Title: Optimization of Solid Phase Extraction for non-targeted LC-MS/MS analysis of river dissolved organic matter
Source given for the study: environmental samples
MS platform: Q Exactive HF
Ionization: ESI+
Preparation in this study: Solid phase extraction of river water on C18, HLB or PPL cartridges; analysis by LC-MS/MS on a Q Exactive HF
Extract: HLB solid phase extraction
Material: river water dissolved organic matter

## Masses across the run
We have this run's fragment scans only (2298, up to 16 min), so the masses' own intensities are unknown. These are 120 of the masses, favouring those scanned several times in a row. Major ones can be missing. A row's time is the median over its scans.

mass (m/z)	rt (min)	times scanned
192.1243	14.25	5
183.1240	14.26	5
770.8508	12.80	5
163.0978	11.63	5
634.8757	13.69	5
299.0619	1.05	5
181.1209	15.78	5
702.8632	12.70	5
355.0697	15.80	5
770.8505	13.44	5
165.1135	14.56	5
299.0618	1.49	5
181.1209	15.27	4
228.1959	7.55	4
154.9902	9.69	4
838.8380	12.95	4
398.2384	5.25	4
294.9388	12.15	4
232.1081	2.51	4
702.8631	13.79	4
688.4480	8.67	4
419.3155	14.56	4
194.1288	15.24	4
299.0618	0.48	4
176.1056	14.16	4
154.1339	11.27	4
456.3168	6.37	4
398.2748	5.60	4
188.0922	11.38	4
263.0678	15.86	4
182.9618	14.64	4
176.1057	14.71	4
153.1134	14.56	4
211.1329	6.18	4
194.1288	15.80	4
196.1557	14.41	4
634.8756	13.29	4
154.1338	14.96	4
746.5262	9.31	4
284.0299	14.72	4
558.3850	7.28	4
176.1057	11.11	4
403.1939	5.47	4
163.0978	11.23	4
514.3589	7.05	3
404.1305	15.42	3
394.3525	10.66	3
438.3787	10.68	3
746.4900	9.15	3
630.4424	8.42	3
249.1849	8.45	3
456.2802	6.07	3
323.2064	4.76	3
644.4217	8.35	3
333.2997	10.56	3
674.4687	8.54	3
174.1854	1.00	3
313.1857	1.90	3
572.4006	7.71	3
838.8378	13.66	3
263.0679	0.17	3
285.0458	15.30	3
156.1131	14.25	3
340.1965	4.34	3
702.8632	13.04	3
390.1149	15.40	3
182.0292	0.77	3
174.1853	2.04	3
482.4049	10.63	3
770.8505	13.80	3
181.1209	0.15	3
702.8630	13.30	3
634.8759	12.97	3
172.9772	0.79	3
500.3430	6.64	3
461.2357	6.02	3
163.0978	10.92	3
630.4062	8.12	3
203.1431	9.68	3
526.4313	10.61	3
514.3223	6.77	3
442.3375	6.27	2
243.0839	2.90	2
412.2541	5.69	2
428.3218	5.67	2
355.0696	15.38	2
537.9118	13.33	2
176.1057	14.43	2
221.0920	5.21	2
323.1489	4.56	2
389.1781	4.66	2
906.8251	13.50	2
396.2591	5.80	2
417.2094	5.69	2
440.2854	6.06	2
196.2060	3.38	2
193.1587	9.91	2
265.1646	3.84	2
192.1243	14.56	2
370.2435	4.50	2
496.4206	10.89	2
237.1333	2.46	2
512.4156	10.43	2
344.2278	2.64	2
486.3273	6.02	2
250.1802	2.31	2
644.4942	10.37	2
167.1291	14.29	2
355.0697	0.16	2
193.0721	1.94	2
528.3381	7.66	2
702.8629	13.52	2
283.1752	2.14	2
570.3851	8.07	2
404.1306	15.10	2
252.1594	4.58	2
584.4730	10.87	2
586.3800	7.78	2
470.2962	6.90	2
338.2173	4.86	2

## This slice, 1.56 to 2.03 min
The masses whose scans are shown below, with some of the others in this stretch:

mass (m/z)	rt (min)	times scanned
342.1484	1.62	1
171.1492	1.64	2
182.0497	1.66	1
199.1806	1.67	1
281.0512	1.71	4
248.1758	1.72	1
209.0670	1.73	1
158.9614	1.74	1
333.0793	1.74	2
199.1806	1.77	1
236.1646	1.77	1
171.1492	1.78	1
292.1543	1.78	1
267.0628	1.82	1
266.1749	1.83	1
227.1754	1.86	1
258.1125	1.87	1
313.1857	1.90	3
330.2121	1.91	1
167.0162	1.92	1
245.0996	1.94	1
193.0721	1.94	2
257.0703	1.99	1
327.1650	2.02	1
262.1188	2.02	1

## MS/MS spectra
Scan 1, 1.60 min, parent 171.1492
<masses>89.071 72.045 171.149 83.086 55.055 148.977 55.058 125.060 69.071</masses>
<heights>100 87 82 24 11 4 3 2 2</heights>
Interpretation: Fragments: 89.071 C3H9N2O+, 83.086 C6H11+, 72.045 C3H6NO+, 55.055 C4H7+. Likely formula C9H18N2O ([M+H]+, ion C9H19N2O+).
Structure candidates for C9H18N2O [M+H]+, most likely first:
- 3-Cyclohexyl-1,1-dimethylurea, CN(C)C(=O)NC1CCCCC1 (0.24)
- other (0.76)

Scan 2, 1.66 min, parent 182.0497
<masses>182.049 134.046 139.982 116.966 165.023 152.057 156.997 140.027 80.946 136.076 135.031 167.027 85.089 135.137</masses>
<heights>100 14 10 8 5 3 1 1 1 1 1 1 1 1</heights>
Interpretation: Assigned product ions: 165.023 C6H5N4S+, 140.027 C5H6N3S+, 134.046 C5H4N5+. [M+H]+ of C6H7N5S; best candidate, uncertain: 6-Methylthioguanine, CSc1nc(N)nc2[nH]cnc12.

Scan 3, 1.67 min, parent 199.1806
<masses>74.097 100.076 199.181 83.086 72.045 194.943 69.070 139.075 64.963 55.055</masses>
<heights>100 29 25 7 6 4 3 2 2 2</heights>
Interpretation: Peaks explained: 100.076 C5H10NO+, 83.086 C6H11+, 74.097 C4H12N+. Likely formula C11H22N2O ([M+H]+, ion C11H23N2O+). Class: Organic carbonic acids and derivatives.
Structure candidates for C11H22N2O [M+H]+, most likely first:
- 3-cyclohexyl-1,1-diethylurea, CCN(CC)C(=O)NC1CCCCC1 (0.20)
- other (0.80)

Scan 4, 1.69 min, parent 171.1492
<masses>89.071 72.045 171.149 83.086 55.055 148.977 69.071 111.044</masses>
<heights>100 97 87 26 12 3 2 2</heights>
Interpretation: Assigned ions: 89.071 C3H9N2O+, 83.086 C6H11+, 72.045 C3H6NO+, 55.055 C4H7+. Likely formula C9H18N2O ([M+H]+, ion C9H19N2O+).
Structure candidates for C9H18N2O [M+H]+, most likely first:
- 3-Cyclohexyl-1,1-dimethylurea, CN(C)C(=O)NC1CCCCC1 (0.24)
- other (0.76)

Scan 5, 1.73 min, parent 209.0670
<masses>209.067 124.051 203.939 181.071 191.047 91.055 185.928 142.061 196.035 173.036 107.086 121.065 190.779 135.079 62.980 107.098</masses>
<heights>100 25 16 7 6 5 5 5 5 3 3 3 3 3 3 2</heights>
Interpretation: Assigned product ions: 181.071 C7H9N4O2+, 142.061 C5H8N3O2+, 124.051 C5H6N3O+. Ion formula probably C8H9N4O3+.

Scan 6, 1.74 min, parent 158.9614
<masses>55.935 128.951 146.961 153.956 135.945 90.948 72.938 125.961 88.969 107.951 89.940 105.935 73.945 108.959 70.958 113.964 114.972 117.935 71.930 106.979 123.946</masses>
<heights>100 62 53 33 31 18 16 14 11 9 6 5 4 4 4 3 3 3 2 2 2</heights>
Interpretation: Reads as salt cluster ion.

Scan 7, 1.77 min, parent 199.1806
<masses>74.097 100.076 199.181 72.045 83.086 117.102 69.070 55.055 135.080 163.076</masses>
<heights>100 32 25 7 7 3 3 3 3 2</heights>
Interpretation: Assigned product ions: 100.076 C5H10NO+, 83.086 C6H11+, 74.097 C4H12N+, 72.045 C3H6NO+. Likely formula C11H22N2O ([M+H]+, ion C11H23N2O+). Class: Organic carbonic acids and derivatives.
Structure candidates for C11H22N2O [M+H]+, most likely first:
- 3-cyclohexyl-1,1-diethylurea, CCN(CC)C(=O)NC1CCCCC1 (0.20)
- other (0.80)

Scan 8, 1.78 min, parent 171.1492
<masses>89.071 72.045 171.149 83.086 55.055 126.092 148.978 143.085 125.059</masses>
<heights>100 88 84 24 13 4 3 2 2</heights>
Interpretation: Peaks explained: 89.071 C3H9N2O+, 83.086 C6H11+, 72.045 C3H6NO+. Likely formula C9H18N2O ([M+H]+, ion C9H19N2O+).
Structure candidates for C9H18N2O [M+H]+, most likely first:
- 3-Cyclohexyl-1,1-dimethylurea, CN(C)C(=O)NC1CCCCC1 (0.24)
- other (0.76)

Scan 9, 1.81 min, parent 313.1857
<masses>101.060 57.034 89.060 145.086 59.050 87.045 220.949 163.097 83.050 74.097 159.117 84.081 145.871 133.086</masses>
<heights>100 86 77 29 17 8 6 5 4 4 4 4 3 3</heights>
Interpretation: Assigned ions: 145.086 C7H13O3+, 101.060 C5H9O2+, 89.060 C4H9O2+, 57.034 C3H5O+. Likely formula C13H28O8 ([M+H]+, ion C13H29O8+). Class: Glycerolipids.
Structure candidates for C13H28O8 [M+H]+, most likely first:
- OCCOCCOCCOCC(O)COCCOCCO (in silico) (0.13)
- OCCOCCOCCOCC(CO)OCCOCCO (0.08)
- OCCOCCOCC(COCCO)OCCOCCO (0.04)
- pentaerythritol ethoxylate (3/4 EO/OH), OCCOCC(COCCO)(COCCO)COCCO (0.03)
- other (0.72)

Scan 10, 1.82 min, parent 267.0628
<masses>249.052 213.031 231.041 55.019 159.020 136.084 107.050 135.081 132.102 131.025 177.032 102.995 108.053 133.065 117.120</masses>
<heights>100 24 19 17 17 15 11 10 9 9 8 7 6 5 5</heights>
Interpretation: [M+H]+ of C9H15O7P; best candidate, uncertain: 3-[bis(2-carboxyethyl)phosphoryl]propanoic acid, O=C(O)CCP(=O)(CCC(=O)O)CCC(=O)O. Class: Carboxylic acids and derivatives.
Structure candidates for C9H15O7P [M+H]+, most likely first:
- 3-[bis(2-carboxyethyl)phosphoryl]propanoic acid, O=C(O)CCP(=O)(CCC(=O)O)CCC(=O)O (0.53)
- other (0.47)

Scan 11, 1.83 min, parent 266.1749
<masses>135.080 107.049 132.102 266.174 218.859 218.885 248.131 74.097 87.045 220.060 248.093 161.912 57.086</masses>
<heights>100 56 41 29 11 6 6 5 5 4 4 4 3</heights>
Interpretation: Fragment formulas: 135.080 C9H11O+, 132.102 C6H14NO2+, 107.049 C7H7O+, 74.097 C4H12N+. Likely CCN(CCCC(=O)O)C(C)Cc1ccc(O)cc1 (C15H23NO3, [M+H]+).
Structure candidates for C15H23NO3 [M+H]+, most likely first:
- CCN(CCCC(=O)O)C(C)Cc1ccc(O)cc1 (0.73)
- other (0.27)

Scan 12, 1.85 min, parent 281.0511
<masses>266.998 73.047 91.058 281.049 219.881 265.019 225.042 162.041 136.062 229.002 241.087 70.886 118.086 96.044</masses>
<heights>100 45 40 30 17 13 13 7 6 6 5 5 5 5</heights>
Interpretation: Reads as siloxane background ion.

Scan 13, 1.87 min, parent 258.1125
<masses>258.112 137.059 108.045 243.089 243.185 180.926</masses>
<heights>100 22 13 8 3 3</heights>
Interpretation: Assigned product ions: 137.059 C8H9O2+, 108.045 C6H6NO+. Likely formula C15H15NO3 ([M+H]+, ion C15H16NO3+).
Structure candidates for C15H15NO3 [M+H]+, most likely first:
- N-[(4-hydroxy-3-methoxyphenyl)methyl]benzamide, COc1cc(CNC(=O)c2ccccc2)ccc1O (0.28)
- 2-methoxy-6-[(2-methoxyphenyl)iminomethyl]phenol, COc1ccccc1N=Cc1cccc(OC)c1O (0.14)
- 2-[(2-hydroxy-5-methylphenyl)iminomethyl]-6-methoxyphenol, COc1cccc(C=Nc2cc(C)ccc2O)c1O (0.12)
- other (0.46)

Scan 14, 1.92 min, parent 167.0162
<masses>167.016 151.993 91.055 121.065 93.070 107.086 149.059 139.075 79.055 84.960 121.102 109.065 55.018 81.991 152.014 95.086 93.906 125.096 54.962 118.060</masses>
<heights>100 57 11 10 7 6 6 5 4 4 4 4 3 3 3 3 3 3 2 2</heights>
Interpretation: Ranked ion formulas (unconfirmed): C8H7O2S+ 0.71. If C8H7O2S+: fragment formulas: 91.055 C7H7+, 79.055 C6H7+, 55.018 C3H3O+.

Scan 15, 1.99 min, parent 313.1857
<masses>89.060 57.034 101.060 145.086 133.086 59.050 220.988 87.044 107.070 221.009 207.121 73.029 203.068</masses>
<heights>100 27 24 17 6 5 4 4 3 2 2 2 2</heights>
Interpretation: Likely formula C13H28O8 ([M+H]+, ion C13H29O8+). Class: Glycerolipids.
Structure candidates for C13H28O8 [M+H]+, most likely first:
- OCCOCCOCCOCC(O)COCCOCCO (in silico) (0.13)
- OCCOCCOCCOCC(CO)OCCOCCO (0.08)
- OCCOCCOCC(COCCO)OCCOCCO (0.04)
- pentaerythritol ethoxylate (3/4 EO/OH), OCCOCC(COCCO)(COCCO)COCCO (0.03)
- other (0.72)

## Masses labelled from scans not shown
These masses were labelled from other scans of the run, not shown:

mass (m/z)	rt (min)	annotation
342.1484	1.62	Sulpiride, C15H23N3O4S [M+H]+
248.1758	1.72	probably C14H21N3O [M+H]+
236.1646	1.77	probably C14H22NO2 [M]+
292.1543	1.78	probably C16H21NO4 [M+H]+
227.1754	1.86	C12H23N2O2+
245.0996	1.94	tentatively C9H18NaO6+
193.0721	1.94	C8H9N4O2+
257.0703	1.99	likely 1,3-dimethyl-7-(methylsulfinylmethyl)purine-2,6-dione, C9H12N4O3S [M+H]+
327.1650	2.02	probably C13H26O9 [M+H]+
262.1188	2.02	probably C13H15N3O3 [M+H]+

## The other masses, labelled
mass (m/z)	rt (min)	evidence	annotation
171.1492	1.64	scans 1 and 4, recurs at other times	probably C9H18N2O [M+H]+ (perhaps background, or a peak's tail)
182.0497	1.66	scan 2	tentatively 6-Methylthioguanine, C6H7N5S [M+H]+
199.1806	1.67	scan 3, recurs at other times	probably C11H22N2O [M+H]+ (perhaps background, or a peak's tail)
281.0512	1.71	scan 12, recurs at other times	probably a siloxane background ion (perhaps background, or a peak's tail)
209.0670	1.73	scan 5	tentatively C8H9N4O3+
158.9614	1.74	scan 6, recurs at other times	probably a salt cluster ion (perhaps background, or a peak's tail)
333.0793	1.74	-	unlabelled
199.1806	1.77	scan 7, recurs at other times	probably C11H22N2O [M+H]+ (perhaps background, or a peak's tail)
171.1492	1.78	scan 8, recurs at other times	probably C9H18N2O [M+H]+ (perhaps background, or a peak's tail)
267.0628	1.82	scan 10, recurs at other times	tentatively 3-[bis(2-carboxyethyl)phosphoryl]propanoic acid, C9H15O7P [M+H]+ (perhaps background, or a peak's tail)
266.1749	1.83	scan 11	likely CCN(CCCC(=O)O)C(C)Cc1ccc(O)cc1, C15H23NO3 [M+H]+
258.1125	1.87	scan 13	probably C15H15NO3 [M+H]+
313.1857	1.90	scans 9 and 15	probably C13H28O8 [M+H]+, in a PEG-type series, so probably a contaminant
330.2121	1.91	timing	probably [M+NH4]+ of the molecule that gives 313.1857 (C13H28O8), in a PEG-type series, so probably a contaminant
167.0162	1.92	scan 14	unlabelled

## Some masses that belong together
- At 1.90 min, 2 masses probably come from one molecule, C13H28O8, in a PEG-type series, so probably a contaminant: 313.1857 [M+H]+ and 330.2121 [M+NH4]+.